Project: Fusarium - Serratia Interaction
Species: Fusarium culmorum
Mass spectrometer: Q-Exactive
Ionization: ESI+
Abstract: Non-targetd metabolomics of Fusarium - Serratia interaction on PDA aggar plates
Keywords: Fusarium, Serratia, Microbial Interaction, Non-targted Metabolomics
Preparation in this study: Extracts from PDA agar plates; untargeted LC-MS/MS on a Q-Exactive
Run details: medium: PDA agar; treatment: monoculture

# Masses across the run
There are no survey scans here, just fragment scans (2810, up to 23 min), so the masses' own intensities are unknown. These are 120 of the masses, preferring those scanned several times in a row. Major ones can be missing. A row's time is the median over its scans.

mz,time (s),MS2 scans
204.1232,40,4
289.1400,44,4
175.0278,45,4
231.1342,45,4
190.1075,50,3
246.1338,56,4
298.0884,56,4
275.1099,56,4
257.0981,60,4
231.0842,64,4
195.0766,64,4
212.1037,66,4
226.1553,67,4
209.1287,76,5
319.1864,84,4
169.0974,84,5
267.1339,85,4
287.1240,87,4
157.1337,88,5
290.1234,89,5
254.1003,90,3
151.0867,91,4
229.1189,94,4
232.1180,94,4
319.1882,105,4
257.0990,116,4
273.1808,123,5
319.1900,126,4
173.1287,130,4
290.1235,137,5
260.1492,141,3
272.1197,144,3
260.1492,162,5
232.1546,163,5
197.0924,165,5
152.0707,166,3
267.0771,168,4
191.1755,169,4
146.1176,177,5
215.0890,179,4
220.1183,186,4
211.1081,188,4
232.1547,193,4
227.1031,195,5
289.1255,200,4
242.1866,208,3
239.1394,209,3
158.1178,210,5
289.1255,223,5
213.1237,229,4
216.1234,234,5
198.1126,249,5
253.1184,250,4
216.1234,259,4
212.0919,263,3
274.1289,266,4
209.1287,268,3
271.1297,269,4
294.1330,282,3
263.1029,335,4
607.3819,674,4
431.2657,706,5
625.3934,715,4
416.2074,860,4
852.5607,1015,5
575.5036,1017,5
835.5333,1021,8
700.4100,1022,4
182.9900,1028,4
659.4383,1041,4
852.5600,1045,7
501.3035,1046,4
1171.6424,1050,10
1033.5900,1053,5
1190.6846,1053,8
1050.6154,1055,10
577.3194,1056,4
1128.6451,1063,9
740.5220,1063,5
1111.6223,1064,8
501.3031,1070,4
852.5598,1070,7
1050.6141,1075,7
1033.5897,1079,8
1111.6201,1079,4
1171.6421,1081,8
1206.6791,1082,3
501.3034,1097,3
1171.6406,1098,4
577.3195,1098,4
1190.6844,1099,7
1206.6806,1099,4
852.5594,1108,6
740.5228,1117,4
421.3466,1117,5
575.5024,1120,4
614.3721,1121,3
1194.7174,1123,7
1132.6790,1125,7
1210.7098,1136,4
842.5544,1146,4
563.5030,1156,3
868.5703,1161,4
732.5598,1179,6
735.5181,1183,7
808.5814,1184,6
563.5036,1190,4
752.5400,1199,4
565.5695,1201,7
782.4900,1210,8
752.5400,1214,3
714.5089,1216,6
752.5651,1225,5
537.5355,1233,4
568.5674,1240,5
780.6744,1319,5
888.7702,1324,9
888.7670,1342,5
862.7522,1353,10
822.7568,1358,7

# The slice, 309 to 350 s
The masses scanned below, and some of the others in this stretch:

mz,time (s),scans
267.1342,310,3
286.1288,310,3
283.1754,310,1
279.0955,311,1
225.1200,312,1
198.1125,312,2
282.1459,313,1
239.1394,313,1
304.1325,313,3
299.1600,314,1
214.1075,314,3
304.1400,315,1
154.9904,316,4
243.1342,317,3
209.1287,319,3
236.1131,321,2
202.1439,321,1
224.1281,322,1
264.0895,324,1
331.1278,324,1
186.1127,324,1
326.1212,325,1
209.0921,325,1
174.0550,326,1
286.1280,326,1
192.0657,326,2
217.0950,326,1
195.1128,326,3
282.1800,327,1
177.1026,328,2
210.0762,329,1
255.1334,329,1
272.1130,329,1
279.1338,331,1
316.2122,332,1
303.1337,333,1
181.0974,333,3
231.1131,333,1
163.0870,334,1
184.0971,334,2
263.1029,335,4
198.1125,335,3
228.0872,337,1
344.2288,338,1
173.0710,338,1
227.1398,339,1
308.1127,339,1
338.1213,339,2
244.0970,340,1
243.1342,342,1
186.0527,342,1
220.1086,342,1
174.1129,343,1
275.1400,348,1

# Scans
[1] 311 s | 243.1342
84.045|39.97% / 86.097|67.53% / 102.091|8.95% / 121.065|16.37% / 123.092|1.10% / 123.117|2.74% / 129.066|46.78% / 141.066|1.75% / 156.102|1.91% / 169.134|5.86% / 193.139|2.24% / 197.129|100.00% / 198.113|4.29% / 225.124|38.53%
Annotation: Likely formula C11H18N2O4 ([M+H]+, ion C11H19N2O4+). Likely class: Carboxylic acids and derivatives.
Structure candidates for C11H18N2O4 [M+H]+, most likely first:
  7% 3-(5-butan-2-yl-3,6-dioxopiperazin-2-yl)propanoic acid, CCC(C)C1NC(=O)C(CCC(=O)O)NC1=O
  6% PyroglutamylIsoleucine, CCC(C)C(NC(=O)C1CCC(=O)N1)C(=O)O
  5% Pyroglutamylleucine, CC(C)CC(NC(=O)C1CCC(=O)N1)C(=O)O
  82% none of these
Peak assignments:
  m/z 225.124 C11H17N2O3+
  m/z 198.113 C10H16NO3+
  m/z 197.129 C10H17N2O2+
  m/z 169.134 C9H17N2O+
  m/z 129.066 C5H9N2O2+
  m/z 121.065 C8H9O+
  m/z 102.091 C5H12NO+
  m/z 86.097 C5H12N+
  m/z 84.045 C4H6NO+

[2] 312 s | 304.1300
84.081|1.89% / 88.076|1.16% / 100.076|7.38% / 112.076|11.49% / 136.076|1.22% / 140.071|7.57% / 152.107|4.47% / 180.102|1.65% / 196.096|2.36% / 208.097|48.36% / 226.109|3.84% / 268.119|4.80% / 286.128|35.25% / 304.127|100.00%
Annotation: Small ions: 152.107 C9H14NO+, 140.071 C7H10NO2+, 112.076 C6H10NO+, 100.076 C5H10NO+.

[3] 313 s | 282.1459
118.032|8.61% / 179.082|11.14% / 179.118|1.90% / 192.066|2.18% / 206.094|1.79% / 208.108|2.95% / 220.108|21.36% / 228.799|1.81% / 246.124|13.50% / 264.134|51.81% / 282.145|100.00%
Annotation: The ion is C13H20N3O4+.
Peak assignments:
  m/z 282.145 C13H20N3O4+ precursor
  m/z 264.134 C13H18N3O3+
  m/z 246.124 C13H16N3O2+
  m/z 220.108 C11H14N3O2+
  m/z 208.108 C10H14N3O2+
  m/z 192.066 C10H10NO3+
  m/z 179.082 C9H11N2O2+

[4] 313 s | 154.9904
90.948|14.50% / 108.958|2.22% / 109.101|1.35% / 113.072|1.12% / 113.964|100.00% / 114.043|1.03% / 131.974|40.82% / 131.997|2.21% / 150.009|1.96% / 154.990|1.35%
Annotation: Reads as inorganic or metal-containing ion.

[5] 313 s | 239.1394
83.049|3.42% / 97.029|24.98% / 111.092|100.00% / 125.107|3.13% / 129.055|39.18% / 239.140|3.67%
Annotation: Likely formula C12H18N2O3 ([M+H]+, ion C12H19N2O3+).
Peak assignments:
  m/z 239.140 C12H19N2O3+ precursor
  m/z 129.055 C6H9O3+
  m/z 111.092 C6H11N2+
  m/z 97.029 C5H5O2+

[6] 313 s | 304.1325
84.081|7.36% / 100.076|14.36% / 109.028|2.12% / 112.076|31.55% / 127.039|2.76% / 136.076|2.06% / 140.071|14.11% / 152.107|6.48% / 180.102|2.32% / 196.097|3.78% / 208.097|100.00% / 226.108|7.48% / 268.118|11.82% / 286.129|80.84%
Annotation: Small ions: 152.107 C9H14NO+, 140.071 C7H10NO2+, 112.076 C6H10NO+, 100.076 C5H10NO+, 84.081 C5H10N+.

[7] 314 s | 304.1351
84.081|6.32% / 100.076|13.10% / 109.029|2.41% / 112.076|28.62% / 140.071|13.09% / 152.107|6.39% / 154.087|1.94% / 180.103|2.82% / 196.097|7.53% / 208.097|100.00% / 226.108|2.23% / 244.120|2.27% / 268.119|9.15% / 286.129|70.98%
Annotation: Small ions: 152.107 C9H14NO+, 140.071 C7H10NO2+, 112.076 C6H10NO+, 100.076 C5H10NO+, 84.081 C5H10N+.

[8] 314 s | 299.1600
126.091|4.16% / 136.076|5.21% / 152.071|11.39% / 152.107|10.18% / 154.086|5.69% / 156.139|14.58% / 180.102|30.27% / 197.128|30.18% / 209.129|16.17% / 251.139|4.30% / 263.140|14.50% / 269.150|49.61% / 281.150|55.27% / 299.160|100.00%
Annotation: The ion is C14H23N2O5+.
Peak assignments:
  m/z 299.160 C14H23N2O5+ precursor
  m/z 281.150 C14H21N2O4+
  m/z 269.150 C13H21N2O4+
  m/z 263.140 C14H19N2O3+
  m/z 251.139 C13H19N2O3+
  m/z 209.129 C11H17N2O2+
  m/z 197.128 C10H17N2O2+
  m/z 180.102 C10H14NO2+
  m/z 156.139 C9H18NO+
  m/z 154.086 C8H12NO2+
  m/z 152.107 C9H14NO+
  m/z 152.071 C8H10NO2+
  m/z 136.076 C8H10NO+
  m/z 126.091 C7H12NO+

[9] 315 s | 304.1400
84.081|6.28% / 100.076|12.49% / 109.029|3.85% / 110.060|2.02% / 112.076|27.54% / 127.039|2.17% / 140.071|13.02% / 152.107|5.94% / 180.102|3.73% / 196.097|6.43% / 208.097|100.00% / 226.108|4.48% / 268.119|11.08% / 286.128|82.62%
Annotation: Likely formula C13H21NO7 ([M+H]+, ion C13H22NO7+).
Peak assignments:
  m/z 286.128 C13H20NO6+
  m/z 268.119 C13H18NO5+
  m/z 226.108 C11H16NO4+
  m/z 208.097 C11H14NO3+
  m/z 196.097 C10H14NO3+
  m/z 152.107 C9H14NO+
  m/z 140.071 C7H10NO2+
  m/z 112.076 C6H10NO+
  m/z 100.076 C5H10NO+
  m/z 84.081 C5H10N+

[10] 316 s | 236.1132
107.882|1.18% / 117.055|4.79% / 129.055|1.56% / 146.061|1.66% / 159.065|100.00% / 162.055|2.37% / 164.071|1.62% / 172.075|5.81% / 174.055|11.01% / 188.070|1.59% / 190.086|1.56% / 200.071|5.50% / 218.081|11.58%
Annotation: Tentatively triacetin, CC(=O)OCC(COC(C)=O)OC(C)=O (C9H14O6, [M+NH4]+).
Structure candidates for C9H14O6 [M+NH4]+, most likely first:
  61% triacetin, CC(=O)OCC(COC(C)=O)OC(C)=O
  39% none of these
Peak assignments:
  m/z 159.065 C7H11O4+
  m/z 117.055 C5H9O3+

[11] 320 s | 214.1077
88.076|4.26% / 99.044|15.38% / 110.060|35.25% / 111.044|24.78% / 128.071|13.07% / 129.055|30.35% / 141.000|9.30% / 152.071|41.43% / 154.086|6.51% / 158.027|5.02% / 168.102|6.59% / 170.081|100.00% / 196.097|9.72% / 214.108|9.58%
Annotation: The ion is C10H16NO4+.
Peak assignments:
  m/z 214.108 C10H16NO4+ precursor
  m/z 196.097 C10H14NO3+
  m/z 170.081 C8H12NO3+
  m/z 168.102 C9H14NO2+
  m/z 154.086 C8H12NO2+
  m/z 152.071 C8H10NO2+
  m/z 129.055 C6H9O3+
  m/z 128.071 C6H10NO2+
  m/z 111.044 C6H7O2+
  m/z 110.060 C6H8NO+
  m/z 99.044 C5H7O2+
  m/z 88.076 C4H10NO+

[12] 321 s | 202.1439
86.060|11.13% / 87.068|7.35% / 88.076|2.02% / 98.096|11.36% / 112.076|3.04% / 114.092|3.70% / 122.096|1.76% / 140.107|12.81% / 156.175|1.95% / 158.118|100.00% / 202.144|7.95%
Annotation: Likely formula C10H19NO3 ([M+H]+, ion C10H20NO3+).
Peak assignments:
  m/z 202.144 C10H20NO3+ precursor
  m/z 158.118 C8H16NO2+
  m/z 140.107 C8H14NO+
  m/z 98.096 C6H12N+
  m/z 86.060 C4H8NO+

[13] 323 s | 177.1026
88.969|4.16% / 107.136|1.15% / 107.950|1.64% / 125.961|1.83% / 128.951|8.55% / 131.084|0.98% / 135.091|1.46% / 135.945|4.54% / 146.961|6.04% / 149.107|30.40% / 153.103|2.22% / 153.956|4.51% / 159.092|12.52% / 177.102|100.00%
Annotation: The ion is C10H13N2O+.
Peak assignments:
  m/z 177.102 C10H13N2O+ precursor
  m/z 159.092 C10H11N2+
  m/z 149.107 C9H13N2+
  m/z 135.091 C8H11N2+

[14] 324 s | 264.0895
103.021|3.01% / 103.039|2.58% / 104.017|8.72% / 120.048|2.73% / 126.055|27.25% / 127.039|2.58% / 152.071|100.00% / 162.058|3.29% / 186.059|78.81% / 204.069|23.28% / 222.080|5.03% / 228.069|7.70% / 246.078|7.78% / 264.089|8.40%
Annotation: Losses from the precursor: C2H4O2 to 204.069. Candidate ion formulas, none certain: C10H18NO5S+ 0.87. The first would be C10H17NO5S as [M+H]+. If C10H18NO5S+: assigned ions: 228.069 C10H14NO3S+, 222.080 C8H16NO4S+, 204.069 C8H14NO3S+, 186.059 C8H12NO2S+, 152.071 C8H10NO2+, 126.055 C6H8NO2+, 104.017 C3H6NOS+.

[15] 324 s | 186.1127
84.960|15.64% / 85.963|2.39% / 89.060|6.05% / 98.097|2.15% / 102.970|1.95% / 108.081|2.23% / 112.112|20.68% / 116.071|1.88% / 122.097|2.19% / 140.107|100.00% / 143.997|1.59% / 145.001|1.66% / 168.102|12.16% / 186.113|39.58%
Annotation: The ion is C9H16NO3+.
Peak assignments:
  m/z 186.113 C9H16NO3+ precursor
  m/z 168.102 C9H14NO2+
  m/z 140.107 C8H14NO+
  m/z 112.112 C7H14N+
  m/z 89.060 C4H9O2+

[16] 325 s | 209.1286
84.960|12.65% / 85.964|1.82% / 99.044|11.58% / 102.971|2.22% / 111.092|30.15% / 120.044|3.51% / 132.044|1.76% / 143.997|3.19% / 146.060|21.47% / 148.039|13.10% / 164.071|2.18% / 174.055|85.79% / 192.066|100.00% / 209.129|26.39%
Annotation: The ion is C11H17N2O2+. This scan alone may not settle the call. Some main peaks are unassigned, so the spectrum may be mixed.

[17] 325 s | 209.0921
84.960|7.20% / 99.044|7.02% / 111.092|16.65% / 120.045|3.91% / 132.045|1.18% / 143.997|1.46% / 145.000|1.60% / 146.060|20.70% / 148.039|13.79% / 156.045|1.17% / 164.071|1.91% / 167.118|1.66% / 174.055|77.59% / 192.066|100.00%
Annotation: The ion is C10H13N2O3+.
Peak assignments:
  m/z 192.066 C10H10NO3+
  m/z 174.055 C10H8NO2+
  m/z 148.039 C8H6NO2+
  m/z 146.060 C9H8NO+
  m/z 111.092 C6H11N2+
  m/z 99.044 C5H7O2+

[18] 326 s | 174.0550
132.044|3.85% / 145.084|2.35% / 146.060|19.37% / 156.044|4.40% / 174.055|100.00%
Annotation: The ion is C10H8NO2+.
Peak assignments:
  m/z 174.055 C10H8NO2+ precursor
  m/z 156.044 C10H6NO+
  m/z 146.060 C9H8NO+
  m/z 132.044 C8H6NO+

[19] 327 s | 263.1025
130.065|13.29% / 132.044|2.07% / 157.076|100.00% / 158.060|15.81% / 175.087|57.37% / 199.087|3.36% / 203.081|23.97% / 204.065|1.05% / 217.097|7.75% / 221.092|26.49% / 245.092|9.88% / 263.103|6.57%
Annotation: Likely formula C13H14N2O4 ([M+H]+, ion C13H15N2O4+). Likely class: Indoles and derivatives.
Structure candidates for C13H14N2O4 [M+H]+, most likely first:
  40% CC(=O)N1C(C(=O)O)CC2(O)c3ccccc3NC12
  16% 2-acetamido-3-(2-oxo-1,3-dihydroindol-3-yl)propanoic acid, CC(=O)NC(CC1C(=O)Nc2ccccc21)C(=O)O
  44% none of these
Peak assignments:
  m/z 263.103 C13H15N2O4+ precursor
  m/z 245.092 C13H13N2O3+
  m/z 221.092 C11H13N2O3+
  m/z 217.097 C12H13N2O2+
  m/z 203.081 C11H11N2O2+
  m/z 175.087 C10H11N2O+
  m/z 158.060 C10H8NO+
  m/z 157.076 C10H9N2+
  m/z 130.065 C9H8N+

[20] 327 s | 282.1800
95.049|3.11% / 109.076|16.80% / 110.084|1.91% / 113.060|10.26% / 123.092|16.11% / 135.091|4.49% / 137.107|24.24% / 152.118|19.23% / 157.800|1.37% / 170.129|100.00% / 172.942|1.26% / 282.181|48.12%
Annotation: Small ions: 170.129 C8H16N3O+, 152.118 C8H14N3+, 137.107 C8H13N2+, 123.092 C7H11N2+, 113.060 C6H9O2+, 109.076 C6H9N2+.

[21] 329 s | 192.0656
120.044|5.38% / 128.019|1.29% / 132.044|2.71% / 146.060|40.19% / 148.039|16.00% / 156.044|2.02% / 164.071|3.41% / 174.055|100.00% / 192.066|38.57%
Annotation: The ion is C10H10NO3+.
Peak assignments:
  m/z 192.066 C10H10NO3+ precursor
  m/z 174.055 C10H8NO2+
  m/z 148.039 C8H6NO2+
  m/z 146.060 C9H8NO+
  m/z 120.044 C7H6NO+

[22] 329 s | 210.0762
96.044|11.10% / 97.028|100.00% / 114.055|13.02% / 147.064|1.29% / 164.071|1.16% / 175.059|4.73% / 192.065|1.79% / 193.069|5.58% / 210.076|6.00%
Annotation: The ion is C10H12NO4+.
Peak assignments:
  m/z 210.076 C10H12NO4+ precursor
  m/z 114.055 C5H8NO2+
  m/z 97.028 C5H5O2+
  m/z 96.044 C5H6NO+

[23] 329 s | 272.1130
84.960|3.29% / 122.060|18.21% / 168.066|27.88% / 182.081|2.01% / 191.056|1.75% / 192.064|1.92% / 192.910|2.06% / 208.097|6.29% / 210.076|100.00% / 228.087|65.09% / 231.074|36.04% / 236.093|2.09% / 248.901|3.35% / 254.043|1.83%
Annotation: Likely formula C12H17NO6 ([M+H]+, ion C12H18NO6+). Likely class: Carboxylic acids and derivatives.
Peak assignments:
  m/z 231.074 C9H13NO6+•
  m/z 228.087 C10H14NO5+
  m/z 210.076 C10H12NO4+
  m/z 208.097 C11H14NO3+
  m/z 168.066 C8H10NO3+
  m/z 122.060 C7H8NO+

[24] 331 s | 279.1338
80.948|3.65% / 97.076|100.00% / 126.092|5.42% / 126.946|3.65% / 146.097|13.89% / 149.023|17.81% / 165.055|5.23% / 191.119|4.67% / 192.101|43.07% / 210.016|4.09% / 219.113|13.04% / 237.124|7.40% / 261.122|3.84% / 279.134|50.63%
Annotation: Ion formula probably C14H19N2O4+. Another ion of the same compound would help confirm this.
Peak assignments:
  m/z 279.134 C14H19N2O4+ precursor
  m/z 237.124 C12H17N2O3+
  m/z 219.113 C12H15N2O2+
  m/z 192.101 C11H14NO2+
  m/z 165.055 C9H9O3+
  m/z 149.023 C8H5O3+
  m/z 146.097 C10H12N+
  m/z 126.092 C7H12NO+
  m/z 97.076 C5H9N2+

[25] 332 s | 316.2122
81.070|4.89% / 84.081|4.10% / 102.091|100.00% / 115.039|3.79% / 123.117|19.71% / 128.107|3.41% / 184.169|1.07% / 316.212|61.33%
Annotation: Likely formula C16H29NO5 ([M+H]+, ion C16H30NO5+). Likely class: Fatty Acyls.
Structure candidates for C16H29NO5 [M+H]+, most likely first:
  11% COC(=O)CCC(=O)OCCN1C(C)(C)CC(O)CC1(C)C
  3% CC1(C)CC(OC(=O)CCCC(=O)O)CC(C)(C)N1CCO (in silico)
  3% COC(=O)CCC(=O)OC1CC(C)(C)N(CCO)C(C)(C)C1 (in silico)
  83% none of these
Peak assignments:
  m/z 316.212 C16H30NO5+ precursor
  m/z 123.117 C9H15+
  m/z 102.091 C5H12NO+
  m/z 84.081 C5H10N+
  m/z 81.070 C6H9+

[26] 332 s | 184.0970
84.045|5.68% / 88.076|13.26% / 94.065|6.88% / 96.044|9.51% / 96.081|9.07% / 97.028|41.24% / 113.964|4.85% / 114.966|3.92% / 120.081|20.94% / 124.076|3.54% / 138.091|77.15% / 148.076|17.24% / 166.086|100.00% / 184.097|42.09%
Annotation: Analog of Terrein (CCCC1CC(=O)C(=O)C1=O); mass difference +29.0265, +CH3N. That gives C9H13NO3 ([M+H]+). Treat the relationship as a lead only.
Peak assignments:
  m/z 184.097 C9H14NO3+ precursor
  m/z 166.086 C9H12NO2+
  m/z 148.076 C9H10NO+
  m/z 138.091 C8H12NO+
  m/z 124.076 C7H10NO+
  m/z 120.081 C8H10N+

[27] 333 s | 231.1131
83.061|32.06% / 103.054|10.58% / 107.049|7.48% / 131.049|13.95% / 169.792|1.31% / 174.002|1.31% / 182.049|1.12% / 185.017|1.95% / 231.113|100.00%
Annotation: Likely formula C13H14N2O2 ([M+H]+, ion C13H15N2O2+).
Structure candidates for C13H14N2O2 [M+H]+, most likely first:
  41% 2-(4-methylimidazol-1-yl)-3-phenylpropanoic acid, Cc1cn(C(Cc2ccccc2)C(=O)O)cn1
  11% 2-(5-methylimidazol-1-yl)-3-phenylpropanoic acid, Cc1cncn1C(Cc1ccccc1)C(=O)O
  7% 2-(2-methylimidazol-1-yl)-3-phenylpropanoic acid, Cc1nccn1C(Cc1ccccc1)C(=O)O
  41% none of these
Peak assignments:
  m/z 231.113 C13H15N2O2+ precursor
  m/z 131.049 C9H7O+
  m/z 107.049 C7H7O+
  m/z 103.054 C8H7+
  m/z 83.061 C4H7N2+

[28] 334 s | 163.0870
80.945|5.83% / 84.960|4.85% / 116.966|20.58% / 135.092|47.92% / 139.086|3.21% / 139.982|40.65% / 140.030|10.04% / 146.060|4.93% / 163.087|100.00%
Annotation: The ion is C9H11N2O+.

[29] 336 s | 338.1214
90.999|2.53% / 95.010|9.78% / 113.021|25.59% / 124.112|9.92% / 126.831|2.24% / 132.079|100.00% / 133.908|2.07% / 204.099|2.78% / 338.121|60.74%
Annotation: The ion is C14H21NNaO7+. Another ion of the same compound would help confirm this.
Peak assignments:
  m/z 338.121 C14H21NNaO7+ precursor
  m/z 132.079 C7H11NNa+
  m/z 124.112 C8H14N+
  m/z 113.021 C3H6NaO3+
  m/z 95.010 C3H4NaO2+

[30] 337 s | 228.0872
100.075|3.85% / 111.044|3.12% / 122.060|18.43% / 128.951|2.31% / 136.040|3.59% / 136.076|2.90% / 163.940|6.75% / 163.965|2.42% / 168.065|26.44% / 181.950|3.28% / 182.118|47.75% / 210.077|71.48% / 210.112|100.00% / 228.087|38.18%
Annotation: The ion is C10H14NO5+. This scan alone may not settle the call.

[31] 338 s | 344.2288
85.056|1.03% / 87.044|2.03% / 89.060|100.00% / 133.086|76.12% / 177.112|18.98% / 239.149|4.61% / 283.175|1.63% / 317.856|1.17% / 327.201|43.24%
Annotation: heptaethylene glycol, OCCOCCOCCOCCOCCOCCOCCO; C14H30O8, [M+NH4]+. No standard was run.
Structure candidates for C14H30O8 [M+NH4]+, most likely first:
  96% heptaethylene glycol, OCCOCCOCCOCCOCCOCCOCCO
  4% none of these
Peak assignments:
  m/z 327.201 C14H31O8+
  m/z 239.149 C10H23O6+ from *OCCOCCOCCOCCOCCO
  m/z 177.112 C8H17O4+ from *CCOCCOCCOCCO
  m/z 133.086 C6H13O3+ from *CCOCCOCCO
  m/z 89.060 C4H9O2+ from *CCOCCO

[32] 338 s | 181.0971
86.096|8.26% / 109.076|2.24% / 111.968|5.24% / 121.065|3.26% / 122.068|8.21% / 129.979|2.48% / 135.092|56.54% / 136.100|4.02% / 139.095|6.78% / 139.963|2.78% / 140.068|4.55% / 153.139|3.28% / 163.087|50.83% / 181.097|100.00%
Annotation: The ion is C9H13N2O2+.
Peak assignments:
  m/z 181.097 C9H13N2O2+ precursor
  m/z 163.087 C9H11N2O+
  m/z 135.092 C8H11N2+
  m/z 121.065 C8H9O+

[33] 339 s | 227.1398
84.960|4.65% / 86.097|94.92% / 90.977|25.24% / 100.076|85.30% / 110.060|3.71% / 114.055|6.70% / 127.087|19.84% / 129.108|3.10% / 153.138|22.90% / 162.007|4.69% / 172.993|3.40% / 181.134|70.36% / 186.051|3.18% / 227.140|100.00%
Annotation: Likely formula C11H18N2O3 ([M+H]+, ion C11H19N2O3+). Likely class: Carboxylic acids and derivatives.
Peak assignments:
  m/z 227.140 C11H19N2O3+ precursor
  m/z 181.134 C10H17N2O+
  m/z 153.138 C9H17N2+
  m/z 127.087 C6H11N2O+
  m/z 114.055 C5H8NO2+
  m/z 100.076 C5H10NO+
  m/z 86.097 C5H12N+

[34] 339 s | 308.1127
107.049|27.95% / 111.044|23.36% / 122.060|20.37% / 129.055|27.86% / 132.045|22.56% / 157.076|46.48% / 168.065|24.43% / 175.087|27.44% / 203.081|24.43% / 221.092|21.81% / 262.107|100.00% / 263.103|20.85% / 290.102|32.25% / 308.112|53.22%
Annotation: The ion is C15H18NO6+.
Peak assignments:
  m/z 308.112 C15H18NO6+ precursor
  m/z 290.102 C15H16NO5+
  m/z 262.107 C14H16NO4+
  m/z 168.065 C8H10NO3+
  m/z 132.045 C8H6NO+
  m/z 129.055 C6H9O3+
  m/z 122.060 C7H8NO+
  m/z 111.044 C6H7O2+
  m/z 107.049 C7H7O+

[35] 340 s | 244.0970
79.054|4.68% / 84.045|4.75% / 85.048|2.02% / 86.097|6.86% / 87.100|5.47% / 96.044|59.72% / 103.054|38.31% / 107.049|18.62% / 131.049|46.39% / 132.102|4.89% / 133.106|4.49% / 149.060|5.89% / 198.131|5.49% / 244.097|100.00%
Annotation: The ion is C14H14NO3+. Likely class: Phenylpropanoic acids.
Peak assignments:
  m/z 244.097 C14H14NO3+ precursor
  m/z 149.060 C9H9O2+
  m/z 131.049 C9H7O+
  m/z 107.049 C7H7O+
  m/z 103.054 C8H7+
  m/z 96.044 C5H6NO+
  m/z 84.045 C4H6NO+
  m/z 79.054 C6H7+

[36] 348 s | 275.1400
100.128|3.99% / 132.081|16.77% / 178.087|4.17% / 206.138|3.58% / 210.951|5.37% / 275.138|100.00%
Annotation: Ion formula probably C15H19N2O3+.
Structure candidates for C15H18N2O3 [M+H]+, most likely first:
  12% O=C(O)C1CCCN1C(=O)C1Cc2ccccc2CN1
  4% O=C(O)C1Cc2ccccc2CN1C(=O)C1CCCN1
  84% none of these
Peak assignments:
  m/z 275.138 C15H19N2O3+ precursor
  m/z 178.087 C10H12NO2+
  m/z 132.081 C9H10N+

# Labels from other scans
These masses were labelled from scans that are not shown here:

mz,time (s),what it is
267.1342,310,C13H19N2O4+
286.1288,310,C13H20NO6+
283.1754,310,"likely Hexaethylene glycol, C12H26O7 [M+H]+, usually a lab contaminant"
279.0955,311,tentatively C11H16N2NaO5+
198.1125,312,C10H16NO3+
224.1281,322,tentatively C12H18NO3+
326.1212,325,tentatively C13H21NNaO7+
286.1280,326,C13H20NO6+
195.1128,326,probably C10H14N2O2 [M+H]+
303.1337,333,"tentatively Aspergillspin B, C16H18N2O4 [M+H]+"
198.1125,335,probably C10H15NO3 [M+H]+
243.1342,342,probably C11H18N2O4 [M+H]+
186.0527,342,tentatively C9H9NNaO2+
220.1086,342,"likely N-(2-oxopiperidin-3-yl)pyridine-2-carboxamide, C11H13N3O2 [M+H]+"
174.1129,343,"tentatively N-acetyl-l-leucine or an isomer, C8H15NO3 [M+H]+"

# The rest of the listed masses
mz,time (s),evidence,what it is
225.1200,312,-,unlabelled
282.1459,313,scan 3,C13H20N3O4+
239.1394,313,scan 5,probably C12H18N2O3 [M+H]+
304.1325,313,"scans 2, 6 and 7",unlabelled
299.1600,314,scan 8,C14H23N2O5+
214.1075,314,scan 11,C10H16NO4+
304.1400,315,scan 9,probably C13H21NO7 [M+H]+
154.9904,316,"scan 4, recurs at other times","probably an inorganic or metal-containing ion (perhaps background, or a peak's tail)"
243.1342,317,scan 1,probably C11H18N2O4 [M+H]+
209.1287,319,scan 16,probably C11H17N2O2+ (the spectrum may be mixed)
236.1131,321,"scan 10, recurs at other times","tentatively triacetin, C9H14O6 [M+NH4]+ (perhaps background, or a peak's tail)"
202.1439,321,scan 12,probably C10H19NO3 [M+H]+
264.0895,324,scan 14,unlabelled
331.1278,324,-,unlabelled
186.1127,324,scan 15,C9H16NO3+
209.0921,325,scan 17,C10H13N2O3+
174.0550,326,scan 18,C10H8NO2+
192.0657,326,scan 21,C10H10NO3+
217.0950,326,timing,probably [M+Na]+ of the molecule that gives 195.1128 (C10H14N2O2)
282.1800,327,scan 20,unlabelled
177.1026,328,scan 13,C10H13N2O+
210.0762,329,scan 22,C10H12NO4+
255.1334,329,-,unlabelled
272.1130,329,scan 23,probably C12H17NO6 [M+H]+
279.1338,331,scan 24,tentatively C14H19N2O4+
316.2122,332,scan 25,probably C16H29NO5 [M+H]+
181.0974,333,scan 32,C9H13N2O2+
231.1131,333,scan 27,probably C13H14N2O2 [M+H]+
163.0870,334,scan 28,probably C9H11N2O+
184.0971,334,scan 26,probably C9H13NO3 [M+H]+
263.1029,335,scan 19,probably C13H14N2O4 [M+H]+
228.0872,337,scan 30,probably C10H14NO5+
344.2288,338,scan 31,"heptaethylene glycol, C14H30O8 [M+NH4]+, usually a lab contaminant"
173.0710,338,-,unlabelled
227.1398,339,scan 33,probably C11H18N2O3 [M+H]+
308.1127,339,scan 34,C15H18NO6+
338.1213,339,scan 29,probably C14H21NNaO7+
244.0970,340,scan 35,C14H14NO3+
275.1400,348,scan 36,tentatively C15H19N2O3+

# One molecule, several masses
- At 326 s, 2 masses probably come from one molecule, C10H14N2O2: 195.1128 [M+H]+ and 217.0950 [M+Na]+.